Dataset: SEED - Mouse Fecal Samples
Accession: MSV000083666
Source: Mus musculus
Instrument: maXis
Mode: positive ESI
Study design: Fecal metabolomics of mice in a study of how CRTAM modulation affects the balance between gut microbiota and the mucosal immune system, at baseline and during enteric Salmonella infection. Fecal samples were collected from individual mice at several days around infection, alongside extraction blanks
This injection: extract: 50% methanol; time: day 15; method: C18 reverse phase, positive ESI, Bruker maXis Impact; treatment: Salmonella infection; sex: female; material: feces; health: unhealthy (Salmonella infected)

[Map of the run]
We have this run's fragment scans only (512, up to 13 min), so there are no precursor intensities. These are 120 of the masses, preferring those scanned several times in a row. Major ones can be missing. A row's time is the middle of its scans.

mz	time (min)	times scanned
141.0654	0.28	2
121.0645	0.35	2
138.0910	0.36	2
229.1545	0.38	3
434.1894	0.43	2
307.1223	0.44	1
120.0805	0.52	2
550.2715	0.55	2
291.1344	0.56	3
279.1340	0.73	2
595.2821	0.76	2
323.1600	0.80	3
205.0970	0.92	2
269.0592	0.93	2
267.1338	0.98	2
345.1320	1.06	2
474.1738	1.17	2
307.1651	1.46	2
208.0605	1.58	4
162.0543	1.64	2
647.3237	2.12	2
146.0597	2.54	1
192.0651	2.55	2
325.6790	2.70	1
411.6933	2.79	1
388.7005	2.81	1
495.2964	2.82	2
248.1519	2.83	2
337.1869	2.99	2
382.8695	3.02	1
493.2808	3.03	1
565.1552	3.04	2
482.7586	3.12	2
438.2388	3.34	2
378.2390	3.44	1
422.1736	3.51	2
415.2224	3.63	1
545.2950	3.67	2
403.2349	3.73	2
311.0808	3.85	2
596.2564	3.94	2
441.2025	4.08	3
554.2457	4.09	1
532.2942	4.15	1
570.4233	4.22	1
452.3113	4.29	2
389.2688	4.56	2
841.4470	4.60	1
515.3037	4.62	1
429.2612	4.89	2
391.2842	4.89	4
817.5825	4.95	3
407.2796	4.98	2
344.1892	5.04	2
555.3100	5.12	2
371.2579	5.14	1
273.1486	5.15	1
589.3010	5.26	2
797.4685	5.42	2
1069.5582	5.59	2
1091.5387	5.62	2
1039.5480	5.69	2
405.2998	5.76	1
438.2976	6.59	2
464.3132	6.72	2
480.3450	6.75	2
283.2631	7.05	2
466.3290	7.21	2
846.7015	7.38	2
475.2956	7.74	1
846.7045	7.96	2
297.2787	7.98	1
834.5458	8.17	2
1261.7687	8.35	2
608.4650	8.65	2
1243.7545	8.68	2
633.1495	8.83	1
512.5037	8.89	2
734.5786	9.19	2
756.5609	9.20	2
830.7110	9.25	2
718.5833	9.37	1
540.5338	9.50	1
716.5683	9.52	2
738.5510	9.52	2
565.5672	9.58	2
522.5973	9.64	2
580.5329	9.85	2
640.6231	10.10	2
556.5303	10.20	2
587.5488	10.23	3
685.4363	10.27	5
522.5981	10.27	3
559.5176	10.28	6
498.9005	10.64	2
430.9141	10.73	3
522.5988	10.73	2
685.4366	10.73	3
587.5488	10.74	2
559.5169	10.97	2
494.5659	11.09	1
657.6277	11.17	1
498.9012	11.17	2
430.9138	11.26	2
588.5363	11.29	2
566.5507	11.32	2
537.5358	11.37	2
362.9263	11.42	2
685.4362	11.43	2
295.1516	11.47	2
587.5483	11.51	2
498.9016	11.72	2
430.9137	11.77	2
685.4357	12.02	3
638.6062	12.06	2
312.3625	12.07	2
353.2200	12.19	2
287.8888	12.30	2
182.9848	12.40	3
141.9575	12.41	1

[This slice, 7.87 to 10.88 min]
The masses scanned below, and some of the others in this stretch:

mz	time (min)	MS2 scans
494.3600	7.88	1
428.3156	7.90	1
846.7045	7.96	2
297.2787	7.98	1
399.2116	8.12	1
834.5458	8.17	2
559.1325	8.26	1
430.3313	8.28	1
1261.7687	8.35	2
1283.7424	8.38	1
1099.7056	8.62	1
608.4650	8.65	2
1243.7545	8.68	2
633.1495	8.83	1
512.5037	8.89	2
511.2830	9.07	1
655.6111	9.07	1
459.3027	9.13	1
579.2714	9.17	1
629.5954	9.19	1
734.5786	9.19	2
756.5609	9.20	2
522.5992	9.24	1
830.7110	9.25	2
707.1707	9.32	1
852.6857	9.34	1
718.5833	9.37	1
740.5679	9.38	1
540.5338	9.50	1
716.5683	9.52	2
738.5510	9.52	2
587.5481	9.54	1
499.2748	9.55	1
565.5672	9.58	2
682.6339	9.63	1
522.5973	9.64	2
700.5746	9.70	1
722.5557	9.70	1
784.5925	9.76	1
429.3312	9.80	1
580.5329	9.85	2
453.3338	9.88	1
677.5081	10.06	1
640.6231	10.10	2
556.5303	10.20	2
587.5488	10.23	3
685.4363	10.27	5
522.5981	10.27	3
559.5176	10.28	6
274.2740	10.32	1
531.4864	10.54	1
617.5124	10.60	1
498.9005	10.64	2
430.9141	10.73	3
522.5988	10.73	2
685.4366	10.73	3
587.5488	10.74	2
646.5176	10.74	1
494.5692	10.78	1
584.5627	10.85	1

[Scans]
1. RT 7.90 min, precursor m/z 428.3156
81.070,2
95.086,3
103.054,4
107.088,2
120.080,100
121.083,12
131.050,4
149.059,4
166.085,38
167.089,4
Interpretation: Tentatively the lipid FA 18:2 amide of phenylalanine (C27H41NO3, [M+H]+). (p = 0.67).
Peak formulas, by exact mass: 166.085 C9H12NO2+ | 149.059 C9H9O2+ | 131.050 C9H7O+ | 120.080 C8H10N+

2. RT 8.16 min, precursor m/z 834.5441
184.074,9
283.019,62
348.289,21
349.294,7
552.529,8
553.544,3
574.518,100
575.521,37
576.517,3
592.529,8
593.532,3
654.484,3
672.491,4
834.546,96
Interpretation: Tentatively the lipid PI-Cer 35:0;O3 (C41H82NO12P, [M+Na]+). Another ion of the same compound would help confirm this. (p = 0.54).
Peak formulas, by exact mass: 834.546 C41H82NNaO12P+ (precursor) | 592.529 C37H70NO4+ | 348.289 C22H38NO2+ | 283.019 C6H13NaO9P+

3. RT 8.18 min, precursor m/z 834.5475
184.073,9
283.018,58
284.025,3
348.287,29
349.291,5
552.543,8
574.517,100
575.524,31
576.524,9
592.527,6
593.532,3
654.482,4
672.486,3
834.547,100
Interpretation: Tentatively the lipid PI-Cer 35:0;O3 (C41H82NO12P, [M+Na]+). Another ion of the same compound would help confirm this. (p = 0.69).
Peak formulas, by exact mass: 834.547 C41H82NNaO12P+ (precursor) | 575.524 C34H71O6+ | 348.287 C20H39NNaO2+ | 283.018 C6H13NaO9P+

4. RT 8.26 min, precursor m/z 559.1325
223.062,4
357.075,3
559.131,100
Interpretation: Likely siloxane background ion. (p = 0.95)

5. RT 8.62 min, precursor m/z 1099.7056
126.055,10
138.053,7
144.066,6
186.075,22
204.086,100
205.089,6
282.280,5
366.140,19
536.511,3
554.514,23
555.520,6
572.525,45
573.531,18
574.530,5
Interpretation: Ion C54H103N2O20+, likely [M+H]+ of C54H102N2O20; structure open. (p = 0.71).
Peak formulas, by exact mass: 204.086 C8H14NO5+ | 186.075 C8H12NO4+ | 144.066 C6H10NO3+ | 126.055 C6H8NO2+

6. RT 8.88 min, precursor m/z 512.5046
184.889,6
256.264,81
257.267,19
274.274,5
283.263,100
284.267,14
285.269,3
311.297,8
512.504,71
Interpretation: Ion formula C32H66NO3+; adduct and structure open. A better scan would help confirm this.

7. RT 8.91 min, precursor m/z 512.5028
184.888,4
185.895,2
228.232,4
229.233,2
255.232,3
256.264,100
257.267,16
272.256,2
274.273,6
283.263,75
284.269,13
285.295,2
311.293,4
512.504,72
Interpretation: Ion formula C32H66NO3+; adduct and structure open. A better scan would help confirm this.

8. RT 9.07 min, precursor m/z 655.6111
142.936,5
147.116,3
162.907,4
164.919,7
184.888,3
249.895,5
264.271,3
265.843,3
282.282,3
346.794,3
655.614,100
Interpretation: Likely inorganic or metal-containing ion. (p = 0.65)

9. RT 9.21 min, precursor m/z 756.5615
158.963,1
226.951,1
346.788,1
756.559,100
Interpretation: Ion formula C40H79NNaO10+; adduct and structure open. Another ion of the same compound would help confirm this.

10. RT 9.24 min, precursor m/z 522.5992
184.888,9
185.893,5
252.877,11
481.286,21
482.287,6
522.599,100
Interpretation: Tentative composition C36H76N+. A better scan would help confirm this.

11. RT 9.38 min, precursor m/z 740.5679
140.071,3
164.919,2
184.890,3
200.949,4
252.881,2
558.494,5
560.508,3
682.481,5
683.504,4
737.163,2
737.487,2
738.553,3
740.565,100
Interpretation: Tentative composition C40H79NNaO9+. Another ion of the same compound would help confirm this.

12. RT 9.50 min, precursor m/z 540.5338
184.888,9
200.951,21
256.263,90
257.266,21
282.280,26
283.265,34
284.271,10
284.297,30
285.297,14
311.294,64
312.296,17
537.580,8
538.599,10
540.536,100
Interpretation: Ion formula C34H70NO3+; adduct and structure open. A better scan would help confirm this.

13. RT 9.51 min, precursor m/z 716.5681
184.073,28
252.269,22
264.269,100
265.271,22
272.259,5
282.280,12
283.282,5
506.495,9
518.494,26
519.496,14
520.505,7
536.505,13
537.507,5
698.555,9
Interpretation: Likely the lipid HexCer 34:1;O3 (C40H77NO9, [M+H]+). (p = 0.72).
Peak formulas, by exact mass: 698.555 C40H76NO8+ (loss of H2O) | 536.505 C34H66NO3+ | 518.494 C34H64NO2+ | 264.269 C18H34N+

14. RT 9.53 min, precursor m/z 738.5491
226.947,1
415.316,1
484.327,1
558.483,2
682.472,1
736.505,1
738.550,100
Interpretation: Comes out with scan 13, and together they fit one molecule, C40H77NO9, as [M+H]+ there and [M+Na]+ here. That would make the ion C40H77NNaO9+.

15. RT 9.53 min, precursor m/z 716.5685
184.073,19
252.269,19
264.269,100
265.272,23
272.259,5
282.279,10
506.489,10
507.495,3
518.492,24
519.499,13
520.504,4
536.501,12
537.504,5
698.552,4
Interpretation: Likely the lipid HexCer 34:1;O3 (C40H77NO9, [M+H]+).

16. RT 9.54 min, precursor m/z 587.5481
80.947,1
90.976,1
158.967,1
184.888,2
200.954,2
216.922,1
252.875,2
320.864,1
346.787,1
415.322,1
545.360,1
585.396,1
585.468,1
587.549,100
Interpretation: Ion formula C36H72N2NaO2+; adduct and structure open. Another ion of the same compound would help confirm this.

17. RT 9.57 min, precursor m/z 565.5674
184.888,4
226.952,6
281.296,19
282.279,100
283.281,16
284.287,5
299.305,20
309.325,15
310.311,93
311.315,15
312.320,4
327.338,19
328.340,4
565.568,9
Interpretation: Tentative composition C36H73N2O2+. The call may need more than this one scan.

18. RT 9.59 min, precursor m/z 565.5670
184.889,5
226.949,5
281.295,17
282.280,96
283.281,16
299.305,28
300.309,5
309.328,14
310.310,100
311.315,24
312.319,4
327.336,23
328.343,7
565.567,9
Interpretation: Likely N-[2-(hexadecanoylamino)ethyl]octadecanamide, CCCCCCCCCCCCCCCCCC(=O)NCCNC(=O)CCCCCCCCCCCCCCC or a close isomer (C36H72N2O2, [M+H]+). (p = 0.73). Class: Fatty Acyls.
Peak formulas, by exact mass: 565.567 C36H73N2O2+ (precursor) | 327.336 C20H43N2O+ | 310.310 C20H40NO+ | 299.305 C18H39N2O+ | 281.295 C18H37N2+

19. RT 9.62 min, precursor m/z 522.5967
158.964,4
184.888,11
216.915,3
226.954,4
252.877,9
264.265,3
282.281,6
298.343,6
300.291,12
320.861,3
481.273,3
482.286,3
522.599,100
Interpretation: Tentative composition C36H76N+. A better scan would help confirm this.

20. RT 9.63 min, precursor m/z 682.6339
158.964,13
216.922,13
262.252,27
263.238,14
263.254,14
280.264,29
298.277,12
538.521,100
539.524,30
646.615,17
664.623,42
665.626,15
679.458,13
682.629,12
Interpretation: Ion formula C42H84NO5+; adduct and structure open.

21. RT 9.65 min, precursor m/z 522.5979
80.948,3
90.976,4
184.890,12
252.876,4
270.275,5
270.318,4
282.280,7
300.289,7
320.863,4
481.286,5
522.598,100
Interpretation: Tentative composition C36H76N+. A better scan would help confirm this.

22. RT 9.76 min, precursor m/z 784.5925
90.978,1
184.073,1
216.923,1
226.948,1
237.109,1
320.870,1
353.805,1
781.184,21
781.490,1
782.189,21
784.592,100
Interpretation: Ion formula C42H83NNaO10+; adduct and structure open. Another ion of the same compound would help confirm this.

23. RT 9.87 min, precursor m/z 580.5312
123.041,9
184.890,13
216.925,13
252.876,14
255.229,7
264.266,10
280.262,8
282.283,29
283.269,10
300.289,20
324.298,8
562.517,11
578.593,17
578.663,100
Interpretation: Tentative composition C36H70NO4+. A better scan would help confirm this. Some main peaks are unassigned, so the spectrum may be mixed.

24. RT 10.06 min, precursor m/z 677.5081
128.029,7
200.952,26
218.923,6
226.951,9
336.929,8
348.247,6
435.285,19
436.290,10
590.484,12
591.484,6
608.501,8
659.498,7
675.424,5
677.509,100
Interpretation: Ion formula C37H70N2NaO7+; adduct and structure open. A better scan would help confirm this.

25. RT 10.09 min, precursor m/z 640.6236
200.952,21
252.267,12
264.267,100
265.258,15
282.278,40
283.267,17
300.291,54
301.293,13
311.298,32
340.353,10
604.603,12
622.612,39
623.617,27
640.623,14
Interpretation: Ion formula C40H82NO4+; adduct and structure open.

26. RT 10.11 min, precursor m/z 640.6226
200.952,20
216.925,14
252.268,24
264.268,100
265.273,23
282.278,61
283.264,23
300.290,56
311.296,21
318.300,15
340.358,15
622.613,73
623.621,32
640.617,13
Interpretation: Ion C40H82NO4+, likely [M+H]+ of C40H81NO4; structure open. (p = 0.91). Class: Sphingolipids.
Peak formulas, by exact mass: 622.613 C40H80NO3+ (loss of H2O) | 318.300 C18H40NO3+ | 300.290 C18H38NO2+ | 283.264 C18H35O2+ | 282.278 C18H36NO+ | 264.268 C18H34N+ | 252.268 C17H34N+

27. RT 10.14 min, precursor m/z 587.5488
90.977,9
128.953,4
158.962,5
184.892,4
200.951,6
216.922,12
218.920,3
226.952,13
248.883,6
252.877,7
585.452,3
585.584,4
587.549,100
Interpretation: Likely inorganic or metal-containing ion. (p = 0.80)

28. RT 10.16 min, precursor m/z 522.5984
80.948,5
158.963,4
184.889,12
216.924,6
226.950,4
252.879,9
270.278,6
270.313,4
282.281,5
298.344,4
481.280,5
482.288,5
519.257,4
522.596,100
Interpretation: Tentative composition C36H76N+. A better scan would help confirm this.

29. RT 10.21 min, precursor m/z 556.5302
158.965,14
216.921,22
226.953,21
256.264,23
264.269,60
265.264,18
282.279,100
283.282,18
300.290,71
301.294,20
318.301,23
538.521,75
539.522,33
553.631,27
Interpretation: Likely the lipid Cer 34:0;O3 (C34H69NO4, [M+H]+).

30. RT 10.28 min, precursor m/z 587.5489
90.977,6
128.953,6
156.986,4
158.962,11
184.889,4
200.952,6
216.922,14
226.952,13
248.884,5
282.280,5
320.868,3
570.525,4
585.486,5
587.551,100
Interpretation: Likely inorganic or metal-containing ion. (p = 0.65)

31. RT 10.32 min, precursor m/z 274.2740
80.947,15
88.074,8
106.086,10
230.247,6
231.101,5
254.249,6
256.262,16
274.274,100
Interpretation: Tentatively Lauryldiethanolamine, CCCCCCCCCCCCN(CCO)CCO or a related isomer (C16H35NO2, [M+H]+).

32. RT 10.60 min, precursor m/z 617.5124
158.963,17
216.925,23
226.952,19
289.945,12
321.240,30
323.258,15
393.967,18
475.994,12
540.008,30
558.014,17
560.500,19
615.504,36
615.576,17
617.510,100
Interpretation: Likely inorganic or metal-containing ion. A better scan would help confirm this. (p = 0.78)

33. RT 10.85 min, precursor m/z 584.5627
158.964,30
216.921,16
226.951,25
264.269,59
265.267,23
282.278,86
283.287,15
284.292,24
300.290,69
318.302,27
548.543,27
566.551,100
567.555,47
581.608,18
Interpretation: Ion C36H74NO4+, likely [M+H]+ of C36H73NO4; structure open.

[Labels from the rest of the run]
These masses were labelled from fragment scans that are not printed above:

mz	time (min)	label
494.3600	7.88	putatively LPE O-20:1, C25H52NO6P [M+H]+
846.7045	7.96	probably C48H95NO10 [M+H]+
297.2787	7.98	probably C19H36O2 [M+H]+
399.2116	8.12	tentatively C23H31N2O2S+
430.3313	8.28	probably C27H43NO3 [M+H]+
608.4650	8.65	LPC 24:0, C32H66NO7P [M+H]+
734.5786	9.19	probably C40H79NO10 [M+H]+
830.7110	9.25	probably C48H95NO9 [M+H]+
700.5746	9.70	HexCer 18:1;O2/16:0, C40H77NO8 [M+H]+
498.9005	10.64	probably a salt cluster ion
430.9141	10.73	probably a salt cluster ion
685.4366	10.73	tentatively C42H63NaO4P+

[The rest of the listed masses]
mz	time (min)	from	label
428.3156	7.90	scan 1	tentatively FA 18:2 amide of phenylalanine, C27H41NO3 [M+H]+
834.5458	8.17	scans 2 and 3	tentatively PI-Cer 35:0;O3, C41H82NO12P [M+Na]+
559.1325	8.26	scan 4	probably a siloxane background ion
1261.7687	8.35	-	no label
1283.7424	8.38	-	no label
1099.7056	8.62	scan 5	probably C54H102N2O20 [M+H]+
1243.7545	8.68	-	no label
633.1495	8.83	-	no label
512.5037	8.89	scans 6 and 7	probably C32H66NO3+
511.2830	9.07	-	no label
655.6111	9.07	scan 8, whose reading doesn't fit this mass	no label
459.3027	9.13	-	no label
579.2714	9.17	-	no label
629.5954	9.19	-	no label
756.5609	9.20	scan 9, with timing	probably [M+Na]+ of the molecule that gives 734.5786 (C40H79NO10)
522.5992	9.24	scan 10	tentatively C36H76N+
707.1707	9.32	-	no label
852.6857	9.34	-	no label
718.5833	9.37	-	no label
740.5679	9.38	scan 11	tentatively C40H79NNaO9+
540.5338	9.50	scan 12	probably C34H70NO3+
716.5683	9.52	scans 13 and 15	likely HexCer 34:1;O3, C40H77NO9 [M+H]+
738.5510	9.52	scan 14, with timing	probably [M+Na]+ of the molecule that gives 716.5683 (likely HexCer 34:1;O3)
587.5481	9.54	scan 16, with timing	probably [M+Na]+ of the molecule that gives 565.5672 (likely N-[2-(hexadecanoylamino)ethyl]octadecanamide or an isomer), usually a lab contaminant
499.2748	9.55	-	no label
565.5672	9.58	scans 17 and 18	likely N-[2-(hexadecanoylamino)ethyl]octadecanamide or an isomer, C36H72N2O2 [M+H]+, usually a lab contaminant
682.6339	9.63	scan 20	probably C42H84NO5+
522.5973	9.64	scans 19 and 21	tentatively C36H76N+
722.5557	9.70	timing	probably [M+Na]+ of the molecule that gives 700.5746 (HexCer 18:1;O2/16:0)
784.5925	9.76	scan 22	probably C42H83NNaO10+
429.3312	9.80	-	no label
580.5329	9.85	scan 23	tentatively C36H70NO4+ (the spectrum may be mixed)
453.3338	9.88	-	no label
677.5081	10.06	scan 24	probably C37H70N2NaO7+
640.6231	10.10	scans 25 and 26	probably C40H81NO4 [M+H]+
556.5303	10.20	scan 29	likely Cer 34:0;O3, C34H69NO4 [M+H]+
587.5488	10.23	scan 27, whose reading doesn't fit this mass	no label
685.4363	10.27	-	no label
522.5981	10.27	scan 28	tentatively C36H76N+
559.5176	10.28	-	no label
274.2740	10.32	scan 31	tentatively Lauryldiethanolamine or an isomer, C16H35NO2 [M+H]+, usually a lab contaminant
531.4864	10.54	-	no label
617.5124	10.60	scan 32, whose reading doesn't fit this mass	no label
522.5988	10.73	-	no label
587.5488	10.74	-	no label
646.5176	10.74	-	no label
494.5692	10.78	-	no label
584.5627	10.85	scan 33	probably C36H73NO4 [M+H]+

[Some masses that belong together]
- At 9.19 min, 2 masses probably come from one molecule, C40H79NO10: 734.5786 [M+H]+ and 756.5609 [M+Na]+.
- At 9.52 min, 2 masses probably come from one molecule, likely HexCer 34:1;O3 (C40H77NO9): 716.5683 [M+H]+ and 738.5510 [M+Na]+.
- At 9.58 min, 2 masses probably come from one molecule, likely N-[2-(hexadecanoylamino)ethyl]octadecanamide or an isomer (C36H72N2O2), usually a lab contaminant: 565.5672 [M+H]+ and 587.5481 [M+Na]+.
- At 9.70 min, 2 masses probably come from one molecule, HexCer 18:1;O2/16:0 (C40H77NO8): 700.5746 [M+H]+ and 722.5557 [M+Na]+.